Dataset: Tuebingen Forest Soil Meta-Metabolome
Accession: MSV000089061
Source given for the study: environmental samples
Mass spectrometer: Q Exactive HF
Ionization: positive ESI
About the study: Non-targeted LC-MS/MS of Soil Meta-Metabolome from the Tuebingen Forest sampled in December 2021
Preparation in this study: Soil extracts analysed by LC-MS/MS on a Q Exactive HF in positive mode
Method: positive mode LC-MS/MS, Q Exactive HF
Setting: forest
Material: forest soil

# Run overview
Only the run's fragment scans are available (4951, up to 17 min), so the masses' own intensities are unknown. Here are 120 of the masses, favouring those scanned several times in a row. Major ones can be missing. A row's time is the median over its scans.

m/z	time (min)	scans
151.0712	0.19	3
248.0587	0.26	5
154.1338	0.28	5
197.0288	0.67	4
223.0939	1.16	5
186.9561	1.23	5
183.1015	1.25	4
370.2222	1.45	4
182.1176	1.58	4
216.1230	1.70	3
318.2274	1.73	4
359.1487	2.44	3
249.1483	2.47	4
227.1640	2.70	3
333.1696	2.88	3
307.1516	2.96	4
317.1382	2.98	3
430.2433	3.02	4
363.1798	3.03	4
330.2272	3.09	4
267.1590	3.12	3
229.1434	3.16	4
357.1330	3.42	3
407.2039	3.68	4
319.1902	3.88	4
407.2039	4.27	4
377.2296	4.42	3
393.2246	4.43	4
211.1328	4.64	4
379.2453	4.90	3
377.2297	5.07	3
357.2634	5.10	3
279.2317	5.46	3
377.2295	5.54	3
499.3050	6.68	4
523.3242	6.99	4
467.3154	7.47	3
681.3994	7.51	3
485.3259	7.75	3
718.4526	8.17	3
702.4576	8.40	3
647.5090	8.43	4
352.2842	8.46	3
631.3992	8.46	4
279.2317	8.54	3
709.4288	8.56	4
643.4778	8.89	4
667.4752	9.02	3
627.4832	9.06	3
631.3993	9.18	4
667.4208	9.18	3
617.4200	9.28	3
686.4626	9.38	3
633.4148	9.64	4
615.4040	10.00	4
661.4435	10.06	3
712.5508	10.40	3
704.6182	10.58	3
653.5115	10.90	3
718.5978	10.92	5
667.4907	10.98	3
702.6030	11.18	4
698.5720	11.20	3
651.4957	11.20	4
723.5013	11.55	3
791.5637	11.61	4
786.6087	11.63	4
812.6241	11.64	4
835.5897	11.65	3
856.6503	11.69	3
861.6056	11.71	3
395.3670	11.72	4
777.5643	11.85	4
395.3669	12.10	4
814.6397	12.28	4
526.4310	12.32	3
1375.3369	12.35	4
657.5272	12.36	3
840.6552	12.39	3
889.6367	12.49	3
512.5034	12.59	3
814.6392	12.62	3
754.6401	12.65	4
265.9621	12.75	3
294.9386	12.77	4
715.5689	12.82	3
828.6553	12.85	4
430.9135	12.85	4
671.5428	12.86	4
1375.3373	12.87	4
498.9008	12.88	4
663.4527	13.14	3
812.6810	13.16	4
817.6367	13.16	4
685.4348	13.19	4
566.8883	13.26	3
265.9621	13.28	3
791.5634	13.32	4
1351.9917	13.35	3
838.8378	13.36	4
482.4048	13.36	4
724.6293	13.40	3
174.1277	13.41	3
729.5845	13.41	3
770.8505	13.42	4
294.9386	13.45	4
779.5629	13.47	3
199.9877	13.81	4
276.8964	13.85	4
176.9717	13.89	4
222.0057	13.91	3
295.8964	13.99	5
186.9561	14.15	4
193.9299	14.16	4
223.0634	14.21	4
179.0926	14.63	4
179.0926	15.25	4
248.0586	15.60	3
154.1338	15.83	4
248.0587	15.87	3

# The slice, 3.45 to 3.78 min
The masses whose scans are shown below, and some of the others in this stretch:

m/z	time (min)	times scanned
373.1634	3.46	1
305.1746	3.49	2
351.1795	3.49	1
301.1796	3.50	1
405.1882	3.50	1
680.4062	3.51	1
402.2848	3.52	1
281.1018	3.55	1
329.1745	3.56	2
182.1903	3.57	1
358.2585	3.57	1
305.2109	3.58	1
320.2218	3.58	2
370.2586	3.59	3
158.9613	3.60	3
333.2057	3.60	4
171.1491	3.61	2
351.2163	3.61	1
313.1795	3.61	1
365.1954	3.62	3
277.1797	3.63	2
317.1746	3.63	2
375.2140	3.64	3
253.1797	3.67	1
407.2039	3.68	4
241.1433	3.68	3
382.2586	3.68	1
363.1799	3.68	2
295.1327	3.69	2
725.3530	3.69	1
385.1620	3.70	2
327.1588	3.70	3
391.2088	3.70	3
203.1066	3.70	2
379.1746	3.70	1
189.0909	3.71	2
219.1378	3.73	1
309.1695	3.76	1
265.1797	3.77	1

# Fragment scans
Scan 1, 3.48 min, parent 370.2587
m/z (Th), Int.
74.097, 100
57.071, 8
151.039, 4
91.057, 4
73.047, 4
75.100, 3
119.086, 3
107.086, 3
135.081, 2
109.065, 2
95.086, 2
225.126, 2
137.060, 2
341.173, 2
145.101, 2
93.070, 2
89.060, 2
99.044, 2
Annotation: Ion formula C20H36NO5+; adduct and structure open. Estimated probability 0.96.
Assigned peaks:
57.071 C4H9+
151.039 C8H7O3+

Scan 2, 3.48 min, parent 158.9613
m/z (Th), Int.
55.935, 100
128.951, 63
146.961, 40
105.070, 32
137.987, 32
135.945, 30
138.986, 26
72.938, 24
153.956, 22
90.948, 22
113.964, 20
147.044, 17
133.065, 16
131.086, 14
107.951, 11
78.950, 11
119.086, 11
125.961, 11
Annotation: Reads as salt cluster ion. Estimated probability 0.80.

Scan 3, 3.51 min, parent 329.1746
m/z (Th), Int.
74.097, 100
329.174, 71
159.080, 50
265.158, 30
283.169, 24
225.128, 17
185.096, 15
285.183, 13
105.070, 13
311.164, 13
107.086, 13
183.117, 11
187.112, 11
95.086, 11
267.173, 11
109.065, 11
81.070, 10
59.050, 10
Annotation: Ion formula C20H25O4+; adduct and structure open. Estimated probability 1.00.
Assigned peaks:
59.050 C3H7O+
81.070 C6H9+
95.086 C7H11+
105.070 C8H9+
107.086 C8H11+
109.065 C7H9O+
159.080 C11H11O+
183.117 C14H15+
185.096 C13H13O+
187.112 C13H15O+
225.128 C16H17O+
265.158 C19H21O+ (CH2O2 + H2O lost)
311.164 C20H23O3+ (H2O lost)
329.174 C20H25O4+ (precursor)

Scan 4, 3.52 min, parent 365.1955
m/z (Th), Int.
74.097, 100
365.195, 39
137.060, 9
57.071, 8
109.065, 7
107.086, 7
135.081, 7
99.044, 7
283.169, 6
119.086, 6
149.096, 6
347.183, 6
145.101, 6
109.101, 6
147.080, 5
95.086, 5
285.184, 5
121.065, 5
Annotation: C20H29O6+; most likely C20H28O6 as [M+H]+. No structure assigned. Some main peaks are unassigned, so the spectrum may be mixed.

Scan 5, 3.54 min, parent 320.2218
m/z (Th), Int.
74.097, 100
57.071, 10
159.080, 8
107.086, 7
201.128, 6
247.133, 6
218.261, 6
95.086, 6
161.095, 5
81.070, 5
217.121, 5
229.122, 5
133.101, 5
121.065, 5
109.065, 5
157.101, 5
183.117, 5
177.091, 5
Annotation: Ion formula C19H30NO3+; adduct and structure open. Estimated probability 1.00.
Assigned peaks:
57.071 C4H9+
81.070 C6H9+
95.086 C7H11+
107.086 C8H11+
109.065 C7H9O+
121.065 C8H9O+
159.080 C11H11O+
177.091 C11H13O2+
201.128 C14H17O+
247.133 C15H19O3+ (C4H11N lost)

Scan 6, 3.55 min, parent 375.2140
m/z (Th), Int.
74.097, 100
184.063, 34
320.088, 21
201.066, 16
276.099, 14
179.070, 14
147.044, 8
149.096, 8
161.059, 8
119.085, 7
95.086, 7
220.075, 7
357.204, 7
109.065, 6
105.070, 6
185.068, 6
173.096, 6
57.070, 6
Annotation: Ion formula C20H32NaO5+; adduct and structure open. This ion alone may not settle the call. Some main peaks are unassigned, so the spectrum may be mixed.

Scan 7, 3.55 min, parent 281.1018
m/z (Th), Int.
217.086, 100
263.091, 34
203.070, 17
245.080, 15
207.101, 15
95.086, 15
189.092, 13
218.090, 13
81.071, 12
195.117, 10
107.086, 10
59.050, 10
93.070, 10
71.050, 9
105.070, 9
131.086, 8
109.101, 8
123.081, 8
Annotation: C14H17O6+; most likely C14H16O6 as [M+H]+. No structure assigned. Estimated probability 0.94.
Assigned peaks:
59.050 C3H7O+
71.050 C4H7O+
81.071 C6H9+
93.070 C7H9+
95.086 C7H11+
105.070 C8H9+
107.086 C8H11+
109.101 C8H13+
123.081 C8H11O+
189.092 C12H13O2+ (C2H4O4 lost)
203.070 C12H11O3+ (C2H6O3 lost)
217.086 C13H13O3+ (CH2O2 + H2O lost)
245.080 C14H13O4+ (2 H2O lost)
263.091 C14H15O5+ (H2O lost)

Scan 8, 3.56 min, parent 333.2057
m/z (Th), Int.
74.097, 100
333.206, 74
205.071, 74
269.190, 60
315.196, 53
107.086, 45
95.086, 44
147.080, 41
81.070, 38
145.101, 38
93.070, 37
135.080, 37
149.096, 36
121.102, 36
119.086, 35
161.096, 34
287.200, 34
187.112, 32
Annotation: Ion formula C20H29O4+; adduct and structure open. Estimated probability 1.00.
Assigned peaks:
81.070 C6H9+
93.070 C7H9+
95.086 C7H11+
107.086 C8H11+
119.086 C9H11+
135.080 C9H11O+
147.080 C10H11O+
161.096 C11H13O+
187.112 C13H15O+
269.190 C19H25O+ (CH2O2 + H2O lost)
287.200 C19H27O2+ (CH2O2 lost)
315.196 C20H27O3+ (H2O lost)
333.206 C20H29O4+ (precursor)

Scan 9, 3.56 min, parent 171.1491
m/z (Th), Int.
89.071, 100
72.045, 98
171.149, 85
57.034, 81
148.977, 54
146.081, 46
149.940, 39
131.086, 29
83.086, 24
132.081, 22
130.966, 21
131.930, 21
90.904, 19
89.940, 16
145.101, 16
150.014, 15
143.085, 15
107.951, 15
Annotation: C9H19N2O+; most likely C9H18N2O as [M+H]+. No structure assigned.

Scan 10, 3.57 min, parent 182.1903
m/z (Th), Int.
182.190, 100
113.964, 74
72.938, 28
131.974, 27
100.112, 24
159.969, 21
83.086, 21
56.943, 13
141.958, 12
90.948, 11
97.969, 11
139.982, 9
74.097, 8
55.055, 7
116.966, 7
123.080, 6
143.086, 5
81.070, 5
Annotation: Best ion formula, uncertain: C12H24N+. Some main peaks are unassigned, so the spectrum may be mixed.

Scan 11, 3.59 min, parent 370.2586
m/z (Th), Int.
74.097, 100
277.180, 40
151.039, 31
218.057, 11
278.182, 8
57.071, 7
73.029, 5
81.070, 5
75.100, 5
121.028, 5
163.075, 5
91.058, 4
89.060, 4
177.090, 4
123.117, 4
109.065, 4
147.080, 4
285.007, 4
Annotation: Ion formula C20H36NO5+; adduct and structure open. Estimated probability 1.00.
Assigned peaks:
57.071 C4H9+
73.029 C3H5O2+
81.070 C6H9+
121.028 C7H5O2+
151.039 C8H7O3+
163.075 C10H11O2+
177.090 C11H13O2+
277.180 C17H25O3+

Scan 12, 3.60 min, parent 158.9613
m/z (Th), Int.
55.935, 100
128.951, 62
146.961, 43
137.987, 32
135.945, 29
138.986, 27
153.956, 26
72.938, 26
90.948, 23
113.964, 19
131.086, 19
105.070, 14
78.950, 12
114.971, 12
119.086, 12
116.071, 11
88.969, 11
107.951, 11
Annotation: Reads as salt cluster ion. Estimated probability 0.80.

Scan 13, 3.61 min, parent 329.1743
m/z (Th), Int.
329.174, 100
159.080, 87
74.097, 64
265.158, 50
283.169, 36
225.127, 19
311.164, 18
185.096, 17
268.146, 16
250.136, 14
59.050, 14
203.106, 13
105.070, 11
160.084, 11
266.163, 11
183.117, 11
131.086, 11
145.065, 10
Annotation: Ion formula C20H25O4+; adduct and structure open. Estimated probability 1.00.
Assigned peaks:
59.050 C3H7O+
105.070 C8H9+
145.065 C10H9O+
159.080 C11H11O+
183.117 C14H15+
185.096 C13H13O+
203.106 C13H15O2+
225.127 C16H17O+
250.136 C18H18O+•
265.158 C19H21O+ (CH2O2 + H2O lost)
268.146 C18H20O2+•
283.169 C19H23O2+ (CH2O2 lost)
311.164 C20H23O3+ (H2O lost)
329.174 C20H25O4+ (precursor)

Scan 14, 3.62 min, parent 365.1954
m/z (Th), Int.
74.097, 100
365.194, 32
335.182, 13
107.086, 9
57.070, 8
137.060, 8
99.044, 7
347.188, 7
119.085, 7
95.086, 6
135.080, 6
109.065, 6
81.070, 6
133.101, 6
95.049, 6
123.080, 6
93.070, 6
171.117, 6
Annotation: C20H29O6+; most likely C20H28O6 as [M+H]+. No structure assigned. Some main peaks are unassigned, so the spectrum may be mixed.

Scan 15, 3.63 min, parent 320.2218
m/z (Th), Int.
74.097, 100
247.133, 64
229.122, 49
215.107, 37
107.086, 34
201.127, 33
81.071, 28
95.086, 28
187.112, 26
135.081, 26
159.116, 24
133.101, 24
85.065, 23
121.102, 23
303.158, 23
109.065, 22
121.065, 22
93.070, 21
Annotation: Ion formula C19H30NO3+; adduct and structure open. Estimated probability 1.00.
Assigned peaks:
81.071 C6H9+
85.065 C5H9O+
93.070 C7H9+
95.086 C7H11+
107.086 C8H11+
109.065 C7H9O+
121.065 C8H9O+
135.081 C9H11O+
187.112 C13H15O+
201.127 C14H17O+
247.133 C15H19O3+ (C4H11N lost)

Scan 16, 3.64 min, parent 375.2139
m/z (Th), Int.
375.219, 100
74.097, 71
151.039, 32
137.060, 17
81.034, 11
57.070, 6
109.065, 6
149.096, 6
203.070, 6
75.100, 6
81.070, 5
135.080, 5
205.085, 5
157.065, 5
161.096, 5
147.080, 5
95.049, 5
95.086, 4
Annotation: Fragments with one fitting formula: 157.065 C11H9O+, 151.039 C8H7O3+, 109.065 C7H9O+, 95.086 C7H11+, 95.049 C6H7O+, 81.070 C6H9+, 57.070 C4H9+. No formula scored well. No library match.

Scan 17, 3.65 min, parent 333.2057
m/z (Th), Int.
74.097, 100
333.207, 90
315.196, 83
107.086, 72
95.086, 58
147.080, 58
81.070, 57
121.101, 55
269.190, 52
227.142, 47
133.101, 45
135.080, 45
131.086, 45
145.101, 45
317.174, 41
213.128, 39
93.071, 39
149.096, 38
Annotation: Ion formula C20H29O4+; adduct and structure open. Estimated probability 1.00.
Assigned peaks:
81.070 C6H9+
93.071 C7H9+
95.086 C7H11+
107.086 C8H11+
135.080 C9H11O+
147.080 C10H11O+
213.128 C15H17O+
269.190 C19H25O+ (CH2O2 + H2O lost)
315.196 C20H27O3+ (H2O lost)
333.207 C20H29O4+ (precursor)

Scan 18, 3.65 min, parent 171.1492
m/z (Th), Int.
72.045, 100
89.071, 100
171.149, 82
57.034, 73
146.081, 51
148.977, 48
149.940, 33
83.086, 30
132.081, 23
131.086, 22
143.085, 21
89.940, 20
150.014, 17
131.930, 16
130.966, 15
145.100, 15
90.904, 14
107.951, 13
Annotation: C9H19N2O+; most likely C9H18N2O as [M+H]+. No structure assigned.

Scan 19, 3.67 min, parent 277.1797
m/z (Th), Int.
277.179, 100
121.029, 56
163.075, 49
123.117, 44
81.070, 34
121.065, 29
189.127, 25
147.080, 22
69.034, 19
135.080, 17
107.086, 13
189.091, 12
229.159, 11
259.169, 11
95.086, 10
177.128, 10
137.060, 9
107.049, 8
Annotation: Ion formula C17H25O3+; adduct and structure open. Estimated probability 1.00.
Assigned peaks:
69.034 C4H5O+
81.070 C6H9+
95.086 C7H11+
107.049 C7H7O+
107.086 C8H11+
121.029 C7H5O2+
121.065 C8H9O+
135.080 C9H11O+
137.060 C8H9O2+
147.080 C10H11O+
163.075 C10H11O2+
177.128 C12H17O+
189.091 C12H13O2+ (C5H12O lost)
189.127 C13H17O+ (C4H8O2 lost)
229.159 C16H21O+ (CH4O2 lost)
259.169 C17H23O2+ (H2O lost)
277.179 C17H25O3+ (precursor)

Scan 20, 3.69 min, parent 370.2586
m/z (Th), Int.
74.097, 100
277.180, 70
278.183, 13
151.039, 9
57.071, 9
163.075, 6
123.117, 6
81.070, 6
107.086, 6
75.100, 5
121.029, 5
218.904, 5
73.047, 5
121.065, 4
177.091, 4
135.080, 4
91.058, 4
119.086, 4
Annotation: Ion formula C20H36NO5+; adduct and structure open. Estimated probability 1.00.
Assigned peaks:
57.071 C4H9+
81.070 C6H9+
107.086 C8H11+
121.029 C7H5O2+
121.065 C8H9O+
135.080 C9H11O+
151.039 C8H7O3+
163.075 C10H11O2+
177.091 C11H13O2+
277.180 C17H25O3+

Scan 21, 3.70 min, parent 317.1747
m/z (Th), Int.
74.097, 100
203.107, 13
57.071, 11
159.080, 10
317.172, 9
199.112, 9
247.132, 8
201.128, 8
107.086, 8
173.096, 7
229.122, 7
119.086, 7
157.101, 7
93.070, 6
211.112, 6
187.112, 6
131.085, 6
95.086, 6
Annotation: Best ion formula, uncertain: C19H25O4+. Some main peaks are unassigned, so the spectrum may be mixed.

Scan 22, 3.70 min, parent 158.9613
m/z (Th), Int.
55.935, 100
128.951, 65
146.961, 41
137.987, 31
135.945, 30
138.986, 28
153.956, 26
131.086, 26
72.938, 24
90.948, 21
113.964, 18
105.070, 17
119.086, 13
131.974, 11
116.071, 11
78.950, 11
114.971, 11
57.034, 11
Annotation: Reads as salt cluster ion. Estimated probability 0.80.

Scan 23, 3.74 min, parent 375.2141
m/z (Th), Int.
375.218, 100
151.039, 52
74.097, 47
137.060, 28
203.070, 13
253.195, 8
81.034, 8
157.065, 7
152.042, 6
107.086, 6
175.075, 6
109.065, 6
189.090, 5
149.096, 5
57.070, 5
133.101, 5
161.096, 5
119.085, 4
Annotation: Fragments with one fitting formula: 161.096 C11H13O+, 137.060 C8H9O2+, 119.085 C9H11+, 109.065 C7H9O+, 107.086 C8H11+, 57.070 C4H9+. No formula scored well. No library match.

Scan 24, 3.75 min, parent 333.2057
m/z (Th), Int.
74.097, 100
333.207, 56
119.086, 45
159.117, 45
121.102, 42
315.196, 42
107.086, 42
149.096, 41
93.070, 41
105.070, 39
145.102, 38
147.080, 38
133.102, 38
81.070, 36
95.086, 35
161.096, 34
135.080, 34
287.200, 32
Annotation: Ion formula C20H29O4+; adduct and structure open. Estimated probability 1.00.
Assigned peaks:
81.070 C6H9+
93.070 C7H9+
95.086 C7H11+
105.070 C8H9+
107.086 C8H11+
119.086 C9H11+
135.080 C9H11O+
147.080 C10H11O+
161.096 C11H13O+
287.200 C19H27O2+ (CH2O2 lost)
315.196 C20H27O3+ (H2O lost)
333.207 C20H29O4+ (precursor)

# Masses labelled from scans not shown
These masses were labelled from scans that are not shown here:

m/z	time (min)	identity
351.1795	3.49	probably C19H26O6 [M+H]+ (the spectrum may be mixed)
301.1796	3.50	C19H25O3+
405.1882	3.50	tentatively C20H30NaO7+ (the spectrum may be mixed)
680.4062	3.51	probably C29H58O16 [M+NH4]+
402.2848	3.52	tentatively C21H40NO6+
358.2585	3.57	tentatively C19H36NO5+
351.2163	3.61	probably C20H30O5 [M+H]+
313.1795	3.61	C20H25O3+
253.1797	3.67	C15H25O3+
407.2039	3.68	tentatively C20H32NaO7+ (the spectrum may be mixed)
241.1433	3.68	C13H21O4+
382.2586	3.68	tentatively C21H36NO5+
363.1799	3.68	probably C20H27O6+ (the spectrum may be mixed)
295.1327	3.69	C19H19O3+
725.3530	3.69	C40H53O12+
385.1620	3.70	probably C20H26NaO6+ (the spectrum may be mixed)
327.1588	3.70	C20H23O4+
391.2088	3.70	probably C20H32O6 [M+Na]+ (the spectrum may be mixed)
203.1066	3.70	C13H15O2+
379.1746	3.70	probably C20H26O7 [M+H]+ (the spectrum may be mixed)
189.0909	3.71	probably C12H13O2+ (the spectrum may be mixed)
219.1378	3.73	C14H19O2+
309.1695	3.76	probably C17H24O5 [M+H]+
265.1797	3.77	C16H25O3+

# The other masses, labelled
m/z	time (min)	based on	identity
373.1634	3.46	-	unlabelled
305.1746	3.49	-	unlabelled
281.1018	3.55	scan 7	probably C14H16O6 [M+H]+
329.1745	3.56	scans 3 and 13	C20H25O4+
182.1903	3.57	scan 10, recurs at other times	tentatively C12H24N+ (the spectrum may be mixed) (perhaps background, or a peak's tail)
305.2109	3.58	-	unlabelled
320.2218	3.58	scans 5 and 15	C19H30NO3+
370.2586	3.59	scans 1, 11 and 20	C20H36NO5+
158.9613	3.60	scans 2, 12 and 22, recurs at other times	probably a salt cluster ion (perhaps background, or a peak's tail)
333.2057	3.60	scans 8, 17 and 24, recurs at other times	C20H29O4+ (perhaps background, or a peak's tail)
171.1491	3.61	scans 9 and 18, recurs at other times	probably C9H18N2O [M+H]+ (perhaps background, or a peak's tail)
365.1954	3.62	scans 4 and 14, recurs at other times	probably C20H28O6 [M+H]+ (the spectrum may be mixed) (perhaps background, or a peak's tail)
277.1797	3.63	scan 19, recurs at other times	C17H25O3+ (perhaps background, or a peak's tail)
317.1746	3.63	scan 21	tentatively C19H25O4+ (the spectrum may be mixed)
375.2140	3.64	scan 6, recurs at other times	probably C20H32NaO5+ (the spectrum may be mixed) (perhaps background, or a peak's tail)